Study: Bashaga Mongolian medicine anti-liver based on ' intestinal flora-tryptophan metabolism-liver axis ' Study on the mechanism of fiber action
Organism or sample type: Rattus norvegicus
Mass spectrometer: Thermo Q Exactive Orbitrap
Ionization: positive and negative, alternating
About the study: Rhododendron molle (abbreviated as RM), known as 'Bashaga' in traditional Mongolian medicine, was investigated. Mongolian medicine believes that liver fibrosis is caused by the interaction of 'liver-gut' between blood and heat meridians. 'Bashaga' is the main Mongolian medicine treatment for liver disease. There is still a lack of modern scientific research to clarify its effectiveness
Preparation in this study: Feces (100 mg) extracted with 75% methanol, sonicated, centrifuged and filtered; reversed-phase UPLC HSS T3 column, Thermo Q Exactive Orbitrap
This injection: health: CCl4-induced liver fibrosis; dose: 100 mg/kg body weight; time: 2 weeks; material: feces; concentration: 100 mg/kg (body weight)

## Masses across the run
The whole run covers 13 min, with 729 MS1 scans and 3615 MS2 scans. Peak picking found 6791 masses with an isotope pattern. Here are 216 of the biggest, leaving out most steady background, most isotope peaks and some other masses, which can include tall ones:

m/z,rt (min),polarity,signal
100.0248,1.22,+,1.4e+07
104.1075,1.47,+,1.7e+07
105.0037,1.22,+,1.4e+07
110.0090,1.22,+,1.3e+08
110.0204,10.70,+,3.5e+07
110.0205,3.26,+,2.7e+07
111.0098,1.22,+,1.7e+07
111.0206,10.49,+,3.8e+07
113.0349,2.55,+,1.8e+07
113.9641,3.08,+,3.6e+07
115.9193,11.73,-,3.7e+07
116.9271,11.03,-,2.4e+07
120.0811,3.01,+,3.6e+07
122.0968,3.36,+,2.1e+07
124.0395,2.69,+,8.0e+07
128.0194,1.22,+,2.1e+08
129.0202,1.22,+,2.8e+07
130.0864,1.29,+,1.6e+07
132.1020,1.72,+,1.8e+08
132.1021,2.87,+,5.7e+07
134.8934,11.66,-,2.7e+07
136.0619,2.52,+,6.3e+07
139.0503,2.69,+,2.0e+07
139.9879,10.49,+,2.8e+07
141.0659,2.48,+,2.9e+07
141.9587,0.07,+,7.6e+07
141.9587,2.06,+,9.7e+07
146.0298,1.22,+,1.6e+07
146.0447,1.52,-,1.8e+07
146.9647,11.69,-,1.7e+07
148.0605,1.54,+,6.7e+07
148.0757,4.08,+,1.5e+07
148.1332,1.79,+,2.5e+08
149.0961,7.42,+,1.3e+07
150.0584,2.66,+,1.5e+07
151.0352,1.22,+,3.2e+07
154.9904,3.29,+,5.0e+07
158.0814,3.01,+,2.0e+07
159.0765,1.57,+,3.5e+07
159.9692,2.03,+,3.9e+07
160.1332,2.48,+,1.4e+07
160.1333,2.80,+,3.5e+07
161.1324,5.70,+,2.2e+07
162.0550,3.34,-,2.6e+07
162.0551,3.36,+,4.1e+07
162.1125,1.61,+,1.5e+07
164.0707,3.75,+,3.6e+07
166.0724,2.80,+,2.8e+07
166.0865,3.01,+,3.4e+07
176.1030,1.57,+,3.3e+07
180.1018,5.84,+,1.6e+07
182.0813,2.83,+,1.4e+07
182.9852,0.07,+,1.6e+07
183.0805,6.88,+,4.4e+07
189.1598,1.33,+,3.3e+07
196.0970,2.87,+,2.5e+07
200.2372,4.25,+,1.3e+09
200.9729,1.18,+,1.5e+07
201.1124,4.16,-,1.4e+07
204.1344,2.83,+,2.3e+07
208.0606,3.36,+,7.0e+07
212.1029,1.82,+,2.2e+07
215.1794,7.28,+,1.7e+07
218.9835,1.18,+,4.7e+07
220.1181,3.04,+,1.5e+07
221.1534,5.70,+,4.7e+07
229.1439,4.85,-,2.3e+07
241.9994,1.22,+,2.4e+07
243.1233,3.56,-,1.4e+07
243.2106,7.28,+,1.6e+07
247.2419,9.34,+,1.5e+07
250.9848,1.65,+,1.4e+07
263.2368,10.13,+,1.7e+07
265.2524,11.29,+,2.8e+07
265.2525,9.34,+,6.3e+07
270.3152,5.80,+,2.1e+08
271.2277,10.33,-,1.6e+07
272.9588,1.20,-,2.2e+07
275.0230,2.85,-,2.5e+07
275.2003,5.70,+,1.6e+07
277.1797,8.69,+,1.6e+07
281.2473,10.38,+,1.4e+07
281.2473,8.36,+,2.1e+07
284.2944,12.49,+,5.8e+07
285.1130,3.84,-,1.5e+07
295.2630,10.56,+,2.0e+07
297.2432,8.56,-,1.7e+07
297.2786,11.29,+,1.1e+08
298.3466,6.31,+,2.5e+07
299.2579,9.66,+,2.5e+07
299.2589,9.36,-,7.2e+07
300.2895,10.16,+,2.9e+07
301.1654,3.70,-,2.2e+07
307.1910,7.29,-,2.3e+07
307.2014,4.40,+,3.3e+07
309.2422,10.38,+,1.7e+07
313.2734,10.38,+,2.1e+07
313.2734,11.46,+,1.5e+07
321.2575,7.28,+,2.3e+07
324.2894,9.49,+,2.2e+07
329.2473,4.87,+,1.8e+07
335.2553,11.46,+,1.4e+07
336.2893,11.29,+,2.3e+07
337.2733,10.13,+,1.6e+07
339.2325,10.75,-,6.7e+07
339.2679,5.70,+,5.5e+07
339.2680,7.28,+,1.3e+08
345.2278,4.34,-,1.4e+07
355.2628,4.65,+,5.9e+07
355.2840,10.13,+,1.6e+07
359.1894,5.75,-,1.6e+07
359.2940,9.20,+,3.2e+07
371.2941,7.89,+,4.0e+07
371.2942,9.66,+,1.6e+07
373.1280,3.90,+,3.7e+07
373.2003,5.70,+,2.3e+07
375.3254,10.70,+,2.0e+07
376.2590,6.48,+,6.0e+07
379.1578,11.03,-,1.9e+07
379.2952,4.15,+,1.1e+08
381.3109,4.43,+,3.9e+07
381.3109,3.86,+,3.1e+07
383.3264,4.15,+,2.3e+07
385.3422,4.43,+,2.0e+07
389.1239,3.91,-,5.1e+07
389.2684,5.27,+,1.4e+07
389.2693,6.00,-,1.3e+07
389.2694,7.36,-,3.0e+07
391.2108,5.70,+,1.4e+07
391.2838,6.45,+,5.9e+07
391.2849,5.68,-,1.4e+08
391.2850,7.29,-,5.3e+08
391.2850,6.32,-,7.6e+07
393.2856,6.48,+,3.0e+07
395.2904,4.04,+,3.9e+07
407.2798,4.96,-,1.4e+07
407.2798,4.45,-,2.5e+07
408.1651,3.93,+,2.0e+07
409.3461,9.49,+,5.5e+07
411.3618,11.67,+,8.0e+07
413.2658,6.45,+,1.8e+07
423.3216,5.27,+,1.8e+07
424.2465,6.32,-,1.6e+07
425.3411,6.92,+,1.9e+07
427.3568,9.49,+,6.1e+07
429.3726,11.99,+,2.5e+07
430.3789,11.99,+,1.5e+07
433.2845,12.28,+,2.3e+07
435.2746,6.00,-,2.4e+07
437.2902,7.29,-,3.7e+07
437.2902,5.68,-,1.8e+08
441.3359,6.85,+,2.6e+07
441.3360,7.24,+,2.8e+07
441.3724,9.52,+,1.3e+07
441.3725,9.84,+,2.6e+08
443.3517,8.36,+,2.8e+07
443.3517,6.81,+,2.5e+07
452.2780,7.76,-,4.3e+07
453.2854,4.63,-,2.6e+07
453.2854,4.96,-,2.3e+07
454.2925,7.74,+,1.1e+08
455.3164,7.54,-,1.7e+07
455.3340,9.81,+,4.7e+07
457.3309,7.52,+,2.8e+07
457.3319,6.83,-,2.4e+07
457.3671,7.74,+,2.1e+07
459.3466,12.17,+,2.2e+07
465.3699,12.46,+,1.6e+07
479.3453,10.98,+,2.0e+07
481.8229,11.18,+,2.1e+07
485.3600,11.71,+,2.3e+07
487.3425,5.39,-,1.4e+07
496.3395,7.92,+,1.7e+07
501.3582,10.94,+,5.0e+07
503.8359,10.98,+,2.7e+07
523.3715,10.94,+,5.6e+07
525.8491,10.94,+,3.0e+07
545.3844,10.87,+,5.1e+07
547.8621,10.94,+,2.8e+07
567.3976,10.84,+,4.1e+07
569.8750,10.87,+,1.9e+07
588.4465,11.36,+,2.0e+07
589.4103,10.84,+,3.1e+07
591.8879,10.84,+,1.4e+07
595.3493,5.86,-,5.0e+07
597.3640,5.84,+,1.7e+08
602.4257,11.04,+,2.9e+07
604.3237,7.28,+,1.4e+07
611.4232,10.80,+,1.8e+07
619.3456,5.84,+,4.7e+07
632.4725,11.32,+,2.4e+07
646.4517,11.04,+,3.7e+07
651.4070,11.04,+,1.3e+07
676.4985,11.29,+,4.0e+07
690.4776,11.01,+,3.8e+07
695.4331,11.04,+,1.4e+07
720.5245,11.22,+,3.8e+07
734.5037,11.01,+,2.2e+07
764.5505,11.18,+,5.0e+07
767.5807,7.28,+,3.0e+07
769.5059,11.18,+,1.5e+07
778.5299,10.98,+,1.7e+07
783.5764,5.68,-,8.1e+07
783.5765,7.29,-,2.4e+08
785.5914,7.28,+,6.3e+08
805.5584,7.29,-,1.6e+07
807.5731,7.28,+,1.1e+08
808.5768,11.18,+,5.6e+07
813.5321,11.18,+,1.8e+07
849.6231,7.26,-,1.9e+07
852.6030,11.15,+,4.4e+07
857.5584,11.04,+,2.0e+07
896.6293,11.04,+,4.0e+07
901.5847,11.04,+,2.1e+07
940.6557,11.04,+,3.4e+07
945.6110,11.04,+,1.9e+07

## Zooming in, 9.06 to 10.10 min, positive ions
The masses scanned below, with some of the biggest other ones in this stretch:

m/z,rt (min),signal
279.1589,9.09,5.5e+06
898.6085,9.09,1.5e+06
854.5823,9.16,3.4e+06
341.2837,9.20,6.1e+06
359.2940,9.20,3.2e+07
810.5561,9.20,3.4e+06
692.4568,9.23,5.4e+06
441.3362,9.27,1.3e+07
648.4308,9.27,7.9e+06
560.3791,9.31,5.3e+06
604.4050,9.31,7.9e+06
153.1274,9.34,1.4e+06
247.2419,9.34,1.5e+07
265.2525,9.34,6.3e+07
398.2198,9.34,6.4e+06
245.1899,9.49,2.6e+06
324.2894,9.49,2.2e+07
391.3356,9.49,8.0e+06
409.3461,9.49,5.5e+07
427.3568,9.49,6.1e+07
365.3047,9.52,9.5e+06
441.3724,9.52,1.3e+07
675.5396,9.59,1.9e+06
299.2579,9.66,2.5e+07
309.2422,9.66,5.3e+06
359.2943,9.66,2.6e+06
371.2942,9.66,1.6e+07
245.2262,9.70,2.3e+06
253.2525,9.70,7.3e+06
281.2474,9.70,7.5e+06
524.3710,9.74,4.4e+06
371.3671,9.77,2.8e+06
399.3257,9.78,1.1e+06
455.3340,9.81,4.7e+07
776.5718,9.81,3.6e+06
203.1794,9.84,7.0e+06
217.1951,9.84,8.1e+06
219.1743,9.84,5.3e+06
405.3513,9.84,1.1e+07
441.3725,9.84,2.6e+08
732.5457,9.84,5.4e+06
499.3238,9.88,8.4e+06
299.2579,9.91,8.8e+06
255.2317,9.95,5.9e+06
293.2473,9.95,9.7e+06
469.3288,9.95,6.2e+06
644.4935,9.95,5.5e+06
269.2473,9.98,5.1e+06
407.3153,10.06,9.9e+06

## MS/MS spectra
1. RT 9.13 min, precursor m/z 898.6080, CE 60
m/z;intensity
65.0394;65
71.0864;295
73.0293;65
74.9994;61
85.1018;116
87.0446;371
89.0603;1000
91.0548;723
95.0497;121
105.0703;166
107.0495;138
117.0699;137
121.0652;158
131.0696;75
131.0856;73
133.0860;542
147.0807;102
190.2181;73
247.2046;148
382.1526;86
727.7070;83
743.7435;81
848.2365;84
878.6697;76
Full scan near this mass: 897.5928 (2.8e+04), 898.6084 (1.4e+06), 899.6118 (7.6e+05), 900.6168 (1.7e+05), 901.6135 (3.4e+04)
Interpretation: Small ions: 147.0807 C10H11O+, 133.0860 C6H13O3+, 121.0652 C8H9O+, 117.0699 C9H9+, 107.0495 C7H7O+, 105.0703 C8H9+, 95.0497 C6H7O+, 91.0548 C7H7+, 89.0603 C4H9O2+, 87.0446 C4H7O2+, 85.1018 C6H13+. Often a marker: 133.0860 (polyethylene glycol unit), 91.0548 (benzyl or tropylium), 89.0603 (polyethylene glycol unit); isomers are possible. Formula: undetermined. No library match.

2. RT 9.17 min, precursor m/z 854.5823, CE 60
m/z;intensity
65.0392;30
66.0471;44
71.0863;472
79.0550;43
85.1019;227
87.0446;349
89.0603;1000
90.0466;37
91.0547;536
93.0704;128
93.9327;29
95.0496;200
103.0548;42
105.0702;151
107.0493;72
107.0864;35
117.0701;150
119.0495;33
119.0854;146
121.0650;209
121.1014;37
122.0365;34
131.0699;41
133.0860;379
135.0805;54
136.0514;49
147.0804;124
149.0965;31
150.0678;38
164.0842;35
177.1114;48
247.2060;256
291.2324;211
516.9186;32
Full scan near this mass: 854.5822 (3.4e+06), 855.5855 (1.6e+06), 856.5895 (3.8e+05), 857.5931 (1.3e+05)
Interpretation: [M+NH4]+ of C43H80O15; a weak lead is CCCCCCCCCc1ccc(OCCOCCOCCOCCOCCOCCOCCOCCOCCOCCOCCOCCOCCOCCO)cc1 or something close to it. (p = 0.52).
Structure candidates for C43H80O15 [M+NH4]+, most likely first:
- CCCCCCCCCc1ccc(OCCOCCOCCOCCOCCOCCOCCOCCOCCOCCOCCOCCOCCOCCO)cc1 (0.33)
- CCC(C)CCC(CC)c1ccc(OCCOCCOCCOCCOCCOCCOCCOCCOCCOCCOCCOCCOCCOCCO)cc1 (0.06)
- CCCCCCC(C)(C)c1ccc(OCCOCCOCCOCCOCCOCCOCCOCCOCCOCCOCCOCCOCCOCCO)cc1 (0.04)
- not listed (0.57)
Peak assignments:
- 71.0863 = C5H11+
- 79.0550 = C6H7+
- 85.1019 = C6H13+
- 87.0446 = C4H7O2+
- 89.0603 = C4H9O2+
- 91.0547 = C7H7+
- 93.0704 = C7H9+
- 95.0496 = C6H7O+
- 103.0548 = C8H7+
- 105.0702 = C8H9+
- 107.0493 = C7H7O+
- 117.0701 = C9H9+
- 119.0854 = C9H11+
- 121.0650 = C8H9O+
- 131.0699 = C6H11O3+
- 133.0860 = C6H13O3+
- 135.0805 = C9H11O+
- 147.0804 = C10H11O+
- 247.2060 = C17H27O+
- 291.2324 = C19H31O2+

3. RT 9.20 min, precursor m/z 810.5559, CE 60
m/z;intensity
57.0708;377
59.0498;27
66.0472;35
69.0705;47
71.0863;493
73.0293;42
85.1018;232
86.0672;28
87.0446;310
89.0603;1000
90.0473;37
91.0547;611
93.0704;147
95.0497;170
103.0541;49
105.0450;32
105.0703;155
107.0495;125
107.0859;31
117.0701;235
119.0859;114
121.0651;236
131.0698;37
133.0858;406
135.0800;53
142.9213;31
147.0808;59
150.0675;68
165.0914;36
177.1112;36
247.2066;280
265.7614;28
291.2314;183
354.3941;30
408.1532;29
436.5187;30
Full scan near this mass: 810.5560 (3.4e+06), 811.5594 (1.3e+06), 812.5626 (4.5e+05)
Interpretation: C41H80NO14+; most likely C41H76O14 as [M+NH4]+. No structure assigned. (p = 0.89).
Structure candidates for C41H76O14 [M+NH4]+, most likely first:
- CCCCCCCCCc1ccc(OCCOCCOCCOCCOCCOCCOCCOCCOCCOCCOCCOCCOCCO)cc1 (0.46)
- CCCCCCC(C)(C)c1ccc(OCCOCCOCCOCCOCCOCCOCCOCCOCCOCCOCCOCCOCCO)cc1 (0.07)
- CCC(C)CCC(CC)c1ccc(OCCOCCOCCOCCOCCOCCOCCOCCOCCOCCOCCOCCOCCO)cc1 (0.05)
- CCCCCC(C)(CC)c1ccc(OCCOCCOCCOCCOCCOCCOCCOCCOCCOCCOCCOCCOCCO)cc1 (0.04)
- not listed (0.38)
Peak assignments:
- 57.0708 = C4H9+
- 69.0705 = C5H9+
- 71.0863 = C5H11+
- 73.0293 = C3H5O2+
- 85.1018 = C6H13+
- 87.0446 = C4H7O2+
- 89.0603 = C4H9O2+
- 91.0547 = C7H7+
- 93.0704 = C7H9+
- 95.0497 = C6H7O+
- 103.0541 = C8H7+
- 105.0703 = C8H9+
- 107.0495 = C7H7O+
- 117.0701 = C9H9+
- 119.0859 = C9H11+
- 121.0651 = C8H9O+
- 133.0858 = C6H13O3+
- 135.0800 = C9H11O+
- 147.0808 = C10H11O+
- 247.2066 = C17H27O+

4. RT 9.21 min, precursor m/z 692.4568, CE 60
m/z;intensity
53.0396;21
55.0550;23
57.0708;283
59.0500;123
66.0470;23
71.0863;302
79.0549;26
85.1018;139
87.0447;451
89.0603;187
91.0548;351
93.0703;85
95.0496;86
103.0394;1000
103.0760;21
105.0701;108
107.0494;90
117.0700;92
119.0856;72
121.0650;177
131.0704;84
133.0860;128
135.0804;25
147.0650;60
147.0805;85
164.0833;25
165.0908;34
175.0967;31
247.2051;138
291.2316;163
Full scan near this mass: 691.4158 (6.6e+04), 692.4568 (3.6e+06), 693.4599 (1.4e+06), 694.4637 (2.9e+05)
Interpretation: [M+NH4]+ of C35H62O12; a weak lead is CCCCCCCCCc1ccc(OCCOCCOCCOCCOCCOCCOCCOCCOCCOCC(=O)O)cc1 or something close to it. (p = 0.52).
Structure candidates for C35H62O12 [M+NH4]+, most likely first:
- CCCCCCCCCc1ccc(OCCOCCOCCOCCOCCOCCOCCOCCOCCOCC(=O)O)cc1 (0.42)
- CCC(C)CCC(CC)c1ccc(OCCOCCOCCOCCOCCOCCOCCOCCOCCOCC(=O)O)cc1 (0.06)
- not listed (0.52)
Peak assignments:
- 57.0708 = C4H9+
- 59.0500 = C3H7O+
- 71.0863 = C5H11+
- 85.1018 = C6H13+
- 87.0447 = C4H7O2+
- 89.0603 = C4H9O2+
- 91.0548 = C7H7+
- 93.0703 = C7H9+
- 95.0496 = C6H7O+
- 103.0394 = C4H7O3+
- 105.0701 = C8H9+
- 107.0494 = C7H7O+
- 117.0700 = C9H9+
- 119.0856 = C9H11+
- 121.0650 = C8H9O+
- 131.0704 = C6H11O3+
- 133.0860 = C6H13O3+
- 147.0650 = C6H11O4+
- 147.0805 = C10H11O+

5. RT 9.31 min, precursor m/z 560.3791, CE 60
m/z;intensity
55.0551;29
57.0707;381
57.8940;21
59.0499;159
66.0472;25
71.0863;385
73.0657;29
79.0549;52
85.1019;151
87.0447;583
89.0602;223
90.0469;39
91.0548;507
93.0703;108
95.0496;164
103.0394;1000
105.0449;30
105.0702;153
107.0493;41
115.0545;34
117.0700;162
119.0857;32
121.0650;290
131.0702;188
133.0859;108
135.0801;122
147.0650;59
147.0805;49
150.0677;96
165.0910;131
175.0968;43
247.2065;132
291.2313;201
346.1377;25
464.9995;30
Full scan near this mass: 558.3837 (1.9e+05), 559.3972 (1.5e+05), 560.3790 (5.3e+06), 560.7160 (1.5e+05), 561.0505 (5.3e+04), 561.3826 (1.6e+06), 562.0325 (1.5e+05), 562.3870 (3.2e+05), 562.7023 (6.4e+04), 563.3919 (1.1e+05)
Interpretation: [M+NH4]+ of C29H50O9; a weak lead is CCCCCCCCCc1ccc(OCCOCCOCCOCCOCCOCCOCC(=O)O)cc1 or something close to it. (p = 0.52).
Structure candidates for C29H50O9 [M+NH4]+, most likely first:
- CCCCCCCCCc1ccc(OCCOCCOCCOCCOCCOCCOCC(=O)O)cc1 (0.36)
- CCC(C)CCC(CC)c1ccc(OCCOCCOCCOCCOCCOCCOCC(=O)O)cc1 (0.08)
- not listed (0.56)
Peak assignments:
- 57.0707 = C4H9+
- 59.0499 = C3H7O+
- 71.0863 = C5H11+
- 79.0549 = C6H7+
- 85.1019 = C6H13+
- 87.0447 = C4H7O2+
- 89.0602 = C4H9O2+
- 91.0548 = C7H7+
- 93.0703 = C7H9+
- 95.0496 = C6H7O+
- 103.0394 = C4H7O3+
- 105.0702 = C8H9+
- 107.0493 = C7H7O+
- 117.0700 = C9H9+
- 121.0650 = C8H9O+
- 131.0702 = C6H11O3+
- 133.0859 = C6H13O3+
- 135.0801 = C9H11O+
- 147.0650 = C6H11O4+
- 147.0805 = C10H11O+
- 165.0910 = C10H13O2+
- 175.0968 = C8H15O4+
- 247.2065 = C17H27O+

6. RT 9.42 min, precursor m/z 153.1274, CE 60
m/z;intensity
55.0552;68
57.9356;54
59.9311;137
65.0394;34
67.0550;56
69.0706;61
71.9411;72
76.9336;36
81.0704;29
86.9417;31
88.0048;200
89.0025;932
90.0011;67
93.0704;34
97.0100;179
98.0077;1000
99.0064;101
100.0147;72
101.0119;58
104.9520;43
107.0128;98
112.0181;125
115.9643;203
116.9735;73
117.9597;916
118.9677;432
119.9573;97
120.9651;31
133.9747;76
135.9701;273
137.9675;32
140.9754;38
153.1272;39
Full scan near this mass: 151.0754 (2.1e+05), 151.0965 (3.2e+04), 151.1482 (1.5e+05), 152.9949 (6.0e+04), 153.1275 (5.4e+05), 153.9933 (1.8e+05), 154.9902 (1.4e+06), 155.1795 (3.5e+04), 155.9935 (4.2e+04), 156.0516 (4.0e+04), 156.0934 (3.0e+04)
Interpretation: Ion formula probably C10H17O+. The call may need more than this one scan. Much of the strong signal is not assigned to this ion.

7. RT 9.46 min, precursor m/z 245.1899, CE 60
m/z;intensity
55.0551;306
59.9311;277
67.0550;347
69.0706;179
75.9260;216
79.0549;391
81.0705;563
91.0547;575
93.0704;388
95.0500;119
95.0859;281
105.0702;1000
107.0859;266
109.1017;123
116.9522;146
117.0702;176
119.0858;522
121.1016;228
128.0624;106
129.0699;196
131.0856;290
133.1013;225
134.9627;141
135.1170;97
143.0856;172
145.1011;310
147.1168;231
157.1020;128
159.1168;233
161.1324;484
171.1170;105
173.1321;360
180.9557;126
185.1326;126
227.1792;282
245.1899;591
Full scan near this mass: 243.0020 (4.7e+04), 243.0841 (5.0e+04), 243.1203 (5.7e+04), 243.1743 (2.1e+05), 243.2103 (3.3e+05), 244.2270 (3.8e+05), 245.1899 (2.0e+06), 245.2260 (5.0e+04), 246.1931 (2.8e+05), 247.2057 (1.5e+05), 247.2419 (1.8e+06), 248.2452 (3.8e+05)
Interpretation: The ion is C17H25O+. (p = 0.99).
Peak assignments:
- 55.0551 = C4H7+
- 67.0550 = C5H7+
- 69.0706 = C5H9+
- 79.0549 = C6H7+
- 81.0705 = C6H9+
- 91.0547 = C7H7+
- 93.0704 = C7H9+
- 95.0500 = C6H7O+
- 95.0859 = C7H11+
- 105.0702 = C8H9+
- 107.0859 = C8H11+
- 109.1017 = C8H13+
- 117.0702 = C9H9+
- 119.0858 = C9H11+
- 121.1016 = C9H13+
- 128.0624 = C10H8+•
- 129.0699 = C10H9+
- 131.0856 = C10H11+
- 133.1013 = C10H13+
- 135.1170 = C10H15+
- 143.0856 = C11H11+
- 145.1011 = C11H13+
- 147.1168 = C11H15+ (C6H10O lost)
- 157.1020 = C12H13+ (C5H12O lost)
- 159.1168 = C12H15+ (C5H10O lost)
- 161.1324 = C12H17+ (C5H8O lost)
- 171.1170 = C13H15+ (C4H10O lost)
- 185.1326 = C14H17+ (C3H8O lost)
- 245.1899 = C17H25O+ precursor

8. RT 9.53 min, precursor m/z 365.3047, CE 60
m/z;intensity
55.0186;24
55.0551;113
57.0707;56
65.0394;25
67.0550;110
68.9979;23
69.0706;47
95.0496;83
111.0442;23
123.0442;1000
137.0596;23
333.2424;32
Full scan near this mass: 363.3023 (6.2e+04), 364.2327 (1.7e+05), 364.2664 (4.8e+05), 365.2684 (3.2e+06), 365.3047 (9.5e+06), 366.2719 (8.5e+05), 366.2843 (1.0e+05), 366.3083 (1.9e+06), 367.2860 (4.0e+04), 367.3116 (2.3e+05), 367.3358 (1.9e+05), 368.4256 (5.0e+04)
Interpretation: C23H41O3+; most likely C23H40O3 as [M+H]+. No structure assigned. (p = 0.99). Class: Fatty Acyls.
Peak assignments:
- 55.0551 = C4H7+
- 57.0707 = C4H9+
- 67.0550 = C5H7+
- 69.0706 = C5H9+
- 95.0496 = C6H7O+
- 123.0442 = C7H7O2+

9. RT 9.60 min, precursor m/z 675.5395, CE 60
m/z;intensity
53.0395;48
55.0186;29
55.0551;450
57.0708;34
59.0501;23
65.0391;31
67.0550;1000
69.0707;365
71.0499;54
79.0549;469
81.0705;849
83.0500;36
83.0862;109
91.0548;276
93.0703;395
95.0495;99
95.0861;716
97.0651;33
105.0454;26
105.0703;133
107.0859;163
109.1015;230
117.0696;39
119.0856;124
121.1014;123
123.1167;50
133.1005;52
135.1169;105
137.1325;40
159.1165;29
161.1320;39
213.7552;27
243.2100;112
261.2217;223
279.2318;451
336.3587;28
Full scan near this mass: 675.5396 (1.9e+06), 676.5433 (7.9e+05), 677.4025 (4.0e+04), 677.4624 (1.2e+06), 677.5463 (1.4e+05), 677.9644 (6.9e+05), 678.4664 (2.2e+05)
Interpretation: Small ions: 121.1014 C9H13+, 119.0856 C9H11+, 109.1015 C8H13+, 107.0859 C8H11+, 105.0703 C8H9+, 95.0861 C7H11+, 95.0495 C6H7O+, 93.0703 C7H9+, 91.0548 C7H7+, 83.0862 C6H11+, 81.0705 C6H9+, 79.0549 C6H7+, 71.0499 C4H7O+. Often a marker: 91.0548 (benzyl or tropylium); isomers are possible. Formula: undetermined. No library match.

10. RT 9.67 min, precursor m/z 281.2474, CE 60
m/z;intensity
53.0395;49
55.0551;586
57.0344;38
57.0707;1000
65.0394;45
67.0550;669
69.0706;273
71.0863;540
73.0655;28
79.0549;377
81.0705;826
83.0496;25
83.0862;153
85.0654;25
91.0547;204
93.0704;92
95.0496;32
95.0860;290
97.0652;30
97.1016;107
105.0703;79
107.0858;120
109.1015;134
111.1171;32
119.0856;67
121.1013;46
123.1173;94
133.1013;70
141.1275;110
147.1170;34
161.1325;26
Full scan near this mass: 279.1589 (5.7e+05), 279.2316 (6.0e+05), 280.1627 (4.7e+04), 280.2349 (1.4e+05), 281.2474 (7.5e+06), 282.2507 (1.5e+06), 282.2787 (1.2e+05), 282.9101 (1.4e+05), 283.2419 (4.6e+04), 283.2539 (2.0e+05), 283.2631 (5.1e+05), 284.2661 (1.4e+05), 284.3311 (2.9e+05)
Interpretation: The ion is C18H33O2+. (p = 1.00). Class: Fatty Acyls.
Peak assignments:
- 53.0395 = C4H5+
- 55.0551 = C4H7+
- 57.0707 = C4H9+
- 65.0394 = C5H5+
- 67.0550 = C5H7+
- 69.0706 = C5H9+
- 71.0863 = C5H11+
- 79.0549 = C6H7+
- 81.0705 = C6H9+
- 83.0862 = C6H11+
- 91.0547 = C7H7+
- 93.0704 = C7H9+
- 95.0860 = C7H11+
- 97.1016 = C7H13+
- 105.0703 = C8H9+
- 107.0858 = C8H11+
- 109.1015 = C8H13+
- 119.0856 = C9H11+
- 121.1013 = C9H13+
- 123.1173 = C9H15+
- 133.1013 = C10H13+
- 141.1275 = C9H17O+

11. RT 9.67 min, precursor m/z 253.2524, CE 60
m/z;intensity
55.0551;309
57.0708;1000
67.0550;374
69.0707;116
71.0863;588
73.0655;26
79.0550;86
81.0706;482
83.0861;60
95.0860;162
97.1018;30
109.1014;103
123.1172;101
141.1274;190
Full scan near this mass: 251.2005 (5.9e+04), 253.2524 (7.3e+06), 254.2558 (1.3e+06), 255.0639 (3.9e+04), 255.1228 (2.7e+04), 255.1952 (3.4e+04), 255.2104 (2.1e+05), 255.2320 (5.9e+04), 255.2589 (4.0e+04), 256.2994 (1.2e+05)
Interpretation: The ion is C17H33O+. (p = 1.00). Class: Fatty Acyls.
Peak assignments:
- 55.0551 = C4H7+
- 57.0708 = C4H9+
- 67.0550 = C5H7+
- 69.0707 = C5H9+
- 71.0863 = C5H11+
- 79.0550 = C6H7+
- 81.0706 = C6H9+
- 83.0861 = C6H11+
- 95.0860 = C7H11+
- 109.1014 = C8H13+
- 123.1172 = C9H15+
- 141.1274 = C9H17O+

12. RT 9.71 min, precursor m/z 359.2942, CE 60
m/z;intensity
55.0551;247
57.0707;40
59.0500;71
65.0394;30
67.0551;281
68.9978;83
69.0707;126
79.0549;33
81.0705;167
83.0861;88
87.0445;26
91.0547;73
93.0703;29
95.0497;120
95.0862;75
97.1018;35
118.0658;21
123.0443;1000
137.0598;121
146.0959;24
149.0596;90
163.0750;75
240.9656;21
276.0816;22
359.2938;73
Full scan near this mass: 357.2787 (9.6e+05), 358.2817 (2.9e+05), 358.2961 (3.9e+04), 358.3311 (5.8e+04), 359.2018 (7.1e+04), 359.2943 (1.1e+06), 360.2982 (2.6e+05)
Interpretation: The ion is C24H39O2+. (p = 0.99).
Structure candidates for C24H38O2 [M+H]+, most likely first:
- 2-[(Z)-octadec-9-enyl]cyclohexa-2,5-diene-1,4-dione, CCCCCCCCC=CCCCCCCCCC1=CC(=O)C=CC1=O (0.14)
- CCCCCCC=CCC=CCCCCCCCc1cc(O)cc(O)c1 (in silico) (0.09)
- 4-octadeca-9,12-dienylbenzene-1,2-diol, CCCCCC=CCC=CCCCCCCCCc1ccc(O)c(O)c1 (0.05)
- not listed (0.72)
Peak assignments:
- 55.0551 = C4H7+
- 59.0500 = C3H7O+
- 67.0551 = C5H7+
- 68.9978 = C3HO2+
- 69.0707 = C5H9+
- 81.0705 = C6H9+
- 83.0861 = C6H11+
- 91.0547 = C7H7+
- 95.0497 = C6H7O+
- 95.0862 = C7H11+
- 123.0443 = C7H7O2+
- 137.0598 = C8H9O2+
- 149.0596 = C9H9O2+
- 359.2938 = C24H39O2+ precursor

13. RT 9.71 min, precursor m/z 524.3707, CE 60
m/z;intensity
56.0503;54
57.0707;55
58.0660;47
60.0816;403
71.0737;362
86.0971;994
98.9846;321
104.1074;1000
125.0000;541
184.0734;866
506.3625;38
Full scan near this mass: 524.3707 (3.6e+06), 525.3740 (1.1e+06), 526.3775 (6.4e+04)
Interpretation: Lipid: LPC 18:0 (C26H54NO7P, [M+H]+).
Peak assignments:
- 56.0503 = C3H6N+
- 57.0707 = C4H9+
- 58.0660 = C3H8N+
- 60.0816 = C3H10N+
- 86.0971 = C5H12N+
- 98.9846 = H4O4P+
- 104.1074 = C5H14NO+
- 125.0000 = C2H6O4P+
- 184.0734 = C5H15NO4P+

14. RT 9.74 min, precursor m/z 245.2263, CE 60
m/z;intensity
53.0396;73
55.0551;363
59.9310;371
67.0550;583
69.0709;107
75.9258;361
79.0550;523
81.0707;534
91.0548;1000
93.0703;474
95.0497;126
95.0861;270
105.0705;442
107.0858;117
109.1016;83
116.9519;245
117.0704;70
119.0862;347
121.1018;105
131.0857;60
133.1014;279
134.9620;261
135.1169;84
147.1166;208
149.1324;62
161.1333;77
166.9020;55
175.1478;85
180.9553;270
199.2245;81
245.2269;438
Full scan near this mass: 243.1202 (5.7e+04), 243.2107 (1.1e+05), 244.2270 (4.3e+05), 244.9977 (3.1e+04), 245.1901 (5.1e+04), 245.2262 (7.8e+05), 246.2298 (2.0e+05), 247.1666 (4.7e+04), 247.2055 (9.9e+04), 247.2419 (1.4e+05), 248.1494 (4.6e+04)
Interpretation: The ion is C18H29+. (p = 1.00).
Peak assignments:
- 53.0396 = C4H5+
- 55.0551 = C4H7+
- 67.0550 = C5H7+
- 69.0709 = C5H9+
- 79.0550 = C6H7+
- 81.0707 = C6H9+
- 91.0548 = C7H7+
- 93.0703 = C7H9+
- 95.0861 = C7H11+
- 105.0705 = C8H9+
- 107.0858 = C8H11+
- 109.1016 = C8H13+
- 117.0704 = C9H9+
- 119.0862 = C9H11+
- 121.1018 = C9H13+
- 131.0857 = C10H11+
- 133.1014 = C10H13+
- 135.1169 = C10H15+
- 147.1166 = C11H15+ (C7H14 lost)
- 149.1324 = C11H17+ (C7H12 lost)
- 161.1333 = C12H17+ (C6H12 lost)
- 245.2269 = C18H29+ precursor

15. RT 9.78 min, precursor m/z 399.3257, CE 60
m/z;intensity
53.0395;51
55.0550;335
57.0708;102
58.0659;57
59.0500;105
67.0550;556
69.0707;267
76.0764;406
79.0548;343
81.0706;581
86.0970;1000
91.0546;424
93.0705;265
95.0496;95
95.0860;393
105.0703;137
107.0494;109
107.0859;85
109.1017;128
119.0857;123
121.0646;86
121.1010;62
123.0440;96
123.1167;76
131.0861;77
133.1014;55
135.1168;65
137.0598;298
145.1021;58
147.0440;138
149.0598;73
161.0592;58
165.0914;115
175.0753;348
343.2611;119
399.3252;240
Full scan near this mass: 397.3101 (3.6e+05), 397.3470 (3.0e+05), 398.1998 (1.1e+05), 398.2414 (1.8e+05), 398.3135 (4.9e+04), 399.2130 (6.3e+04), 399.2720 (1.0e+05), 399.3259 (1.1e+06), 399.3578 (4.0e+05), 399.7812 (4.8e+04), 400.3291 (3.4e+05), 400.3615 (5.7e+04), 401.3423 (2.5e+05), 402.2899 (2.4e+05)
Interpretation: Small ions: 145.1021 C11H13+, 133.1014 C10H13+, 131.0861 C10H11+, 119.0857 C9H11+, 109.1017 C8H13+, 107.0859 C8H11+, 107.0494 C7H7O+, 105.0703 C8H9+, 95.0860 C7H11+, 95.0496 C6H7O+, 93.0705 C7H9+, 91.0546 C7H7+, 86.0970 C5H12N+, 81.0706 C6H9+, 79.0548 C6H7+, 76.0764 C3H10NO+, 67.0550 C5H7+. Often a marker: 91.0546 (benzyl or tropylium), 86.0970 (leucine or isoleucine immonium); isomers are possible. Formula: undetermined. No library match.

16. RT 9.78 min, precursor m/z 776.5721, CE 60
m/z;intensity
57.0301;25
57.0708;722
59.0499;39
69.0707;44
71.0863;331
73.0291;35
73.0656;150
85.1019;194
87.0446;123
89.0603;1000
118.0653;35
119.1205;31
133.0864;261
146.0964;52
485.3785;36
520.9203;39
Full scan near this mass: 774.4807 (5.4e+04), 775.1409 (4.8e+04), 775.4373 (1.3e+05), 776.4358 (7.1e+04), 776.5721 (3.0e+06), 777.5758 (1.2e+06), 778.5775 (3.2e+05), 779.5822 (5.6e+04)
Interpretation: C38H82NO14+; most likely C38H78O14 as [M+NH4]+. No structure assigned. (p = 0.91).
Structure candidates for C38H78O14 [M+NH4]+, most likely first:
- CCCCCCCCCCCCOCCOCCOCCOCCOCCOCCOCCOCCOCCOCCOCCOCCOCCO (0.47)
- not listed (0.53)
Peak assignments:
- 57.0708 = C4H9+
- 69.0707 = C5H9+
- 71.0863 = C5H11+
- 73.0656 = C4H9O+
- 85.1019 = C6H13+
- 87.0446 = C4H7O2+
- 89.0603 = C4H9O2+
- 133.0864 = C6H13O3+

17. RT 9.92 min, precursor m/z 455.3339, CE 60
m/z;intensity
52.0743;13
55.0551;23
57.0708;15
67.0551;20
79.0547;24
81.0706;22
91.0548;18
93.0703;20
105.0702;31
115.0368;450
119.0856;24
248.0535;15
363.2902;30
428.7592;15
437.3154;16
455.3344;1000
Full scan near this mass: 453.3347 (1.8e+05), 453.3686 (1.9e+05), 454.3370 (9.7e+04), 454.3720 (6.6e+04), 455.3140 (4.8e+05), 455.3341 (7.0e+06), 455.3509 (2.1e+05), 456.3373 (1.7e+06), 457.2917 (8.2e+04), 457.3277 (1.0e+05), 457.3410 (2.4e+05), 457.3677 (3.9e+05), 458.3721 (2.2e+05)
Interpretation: C24H48NaO6+; most likely C24H48O6 as [M+Na]+. No structure assigned. (p = 0.95).
Peak assignments:
- 55.0551 = C4H7+
- 67.0551 = C5H7+
- 79.0547 = C6H7+
- 81.0706 = C6H9+
- 93.0703 = C7H9+
- 105.0702 = C8H9+
- 115.0368 = C3H8NaO3+
- 119.0856 = C9H11+
- 363.2902 = C23H39O3+
- 455.3344 = C24H48NaO6+ precursor

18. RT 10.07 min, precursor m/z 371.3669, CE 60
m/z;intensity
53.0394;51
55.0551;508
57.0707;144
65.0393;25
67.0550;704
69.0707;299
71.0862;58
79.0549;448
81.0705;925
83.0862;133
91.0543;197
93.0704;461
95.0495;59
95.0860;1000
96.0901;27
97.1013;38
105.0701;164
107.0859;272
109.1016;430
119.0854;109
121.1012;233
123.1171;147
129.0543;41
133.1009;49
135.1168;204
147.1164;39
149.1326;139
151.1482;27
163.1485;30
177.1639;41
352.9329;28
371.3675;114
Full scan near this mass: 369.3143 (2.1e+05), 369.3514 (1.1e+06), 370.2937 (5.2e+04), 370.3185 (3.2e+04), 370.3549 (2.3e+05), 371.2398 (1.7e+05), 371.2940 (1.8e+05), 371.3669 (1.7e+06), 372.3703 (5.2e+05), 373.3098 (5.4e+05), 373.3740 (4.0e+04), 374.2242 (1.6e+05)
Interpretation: The ion is C27H47+. (p = 0.90).
Peak assignments:
- 53.0394 = C4H5+
- 55.0551 = C4H7+
- 57.0707 = C4H9+
- 67.0550 = C5H7+
- 69.0707 = C5H9+
- 71.0862 = C5H11+
- 79.0549 = C6H7+
- 81.0705 = C6H9+
- 83.0862 = C6H11+
- 91.0543 = C7H7+
- 93.0704 = C7H9+
- 95.0860 = C7H11+
- 105.0701 = C8H9+
- 107.0859 = C8H11+
- 109.1016 = C8H13+
- 119.0854 = C9H11+
- 121.1012 = C9H13+
- 123.1171 = C9H15+
- 133.1009 = C10H13+
- 135.1168 = C10H15+
- 149.1326 = C11H17+
- 177.1639 = C13H21+
- 371.3675 = C27H47+ precursor

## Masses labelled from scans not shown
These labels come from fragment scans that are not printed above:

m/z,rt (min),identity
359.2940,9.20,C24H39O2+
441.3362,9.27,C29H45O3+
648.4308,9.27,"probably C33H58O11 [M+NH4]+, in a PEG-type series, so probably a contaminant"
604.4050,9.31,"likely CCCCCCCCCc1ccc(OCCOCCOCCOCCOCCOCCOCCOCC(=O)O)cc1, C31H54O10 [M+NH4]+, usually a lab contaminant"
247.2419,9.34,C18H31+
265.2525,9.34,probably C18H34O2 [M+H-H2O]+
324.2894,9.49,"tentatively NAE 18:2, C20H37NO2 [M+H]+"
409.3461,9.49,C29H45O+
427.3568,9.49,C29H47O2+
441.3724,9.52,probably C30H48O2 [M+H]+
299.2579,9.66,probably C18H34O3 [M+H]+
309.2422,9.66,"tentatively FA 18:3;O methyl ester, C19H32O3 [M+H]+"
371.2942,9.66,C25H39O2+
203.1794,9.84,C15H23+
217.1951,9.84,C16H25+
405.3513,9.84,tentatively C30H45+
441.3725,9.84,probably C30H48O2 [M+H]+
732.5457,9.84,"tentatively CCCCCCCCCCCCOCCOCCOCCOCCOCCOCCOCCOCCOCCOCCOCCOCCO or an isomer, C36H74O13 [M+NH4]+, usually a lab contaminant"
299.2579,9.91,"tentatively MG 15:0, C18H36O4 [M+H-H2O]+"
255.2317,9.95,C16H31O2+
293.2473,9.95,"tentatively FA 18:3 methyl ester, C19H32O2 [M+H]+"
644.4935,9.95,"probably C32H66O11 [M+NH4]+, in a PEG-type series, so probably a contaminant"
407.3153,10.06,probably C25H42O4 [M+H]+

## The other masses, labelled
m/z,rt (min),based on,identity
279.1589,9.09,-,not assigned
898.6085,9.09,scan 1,not assigned
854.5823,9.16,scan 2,"tentatively CCCCCCCCCc1ccc(OCCOCCOCCOCCOCCOCCOCCOCCOCCOCCOCCOCCOCCOCCO)cc1 or an isomer, C43H80O15 [M+NH4]+, usually a lab contaminant"
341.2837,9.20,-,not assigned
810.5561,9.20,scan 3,probably C41H76O14 [M+NH4]+
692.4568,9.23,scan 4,"tentatively CCCCCCCCCc1ccc(OCCOCCOCCOCCOCCOCCOCCOCCOCCOCC(=O)O)cc1 or an isomer, C35H62O12 [M+NH4]+, usually a lab contaminant"
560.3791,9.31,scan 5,"tentatively CCCCCCCCCc1ccc(OCCOCCOCCOCCOCCOCCOCC(=O)O)cc1 or an isomer, C29H50O9 [M+NH4]+, usually a lab contaminant"
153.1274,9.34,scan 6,tentatively C10H17O+ (the spectrum may be mixed)
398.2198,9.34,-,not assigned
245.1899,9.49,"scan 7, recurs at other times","C17H25O+ (perhaps background, or a peak's tail)"
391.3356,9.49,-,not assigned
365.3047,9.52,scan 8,probably C23H40O3 [M+H]+
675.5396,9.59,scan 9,not assigned
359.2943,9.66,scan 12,C24H39O2+
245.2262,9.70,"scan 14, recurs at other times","C18H29+ (perhaps background, or a peak's tail)"
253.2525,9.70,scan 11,C17H33O+
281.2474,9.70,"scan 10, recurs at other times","C18H33O2+ (perhaps background, or a peak's tail)"
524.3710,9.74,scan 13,"LPC 18:0, C26H54NO7P [M+H]+"
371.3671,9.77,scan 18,C27H47+
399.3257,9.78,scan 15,not assigned
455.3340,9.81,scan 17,probably C24H48O6 [M+Na]+
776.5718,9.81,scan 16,"probably C38H78O14 [M+NH4]+, in a PEG-type series, so probably a contaminant"
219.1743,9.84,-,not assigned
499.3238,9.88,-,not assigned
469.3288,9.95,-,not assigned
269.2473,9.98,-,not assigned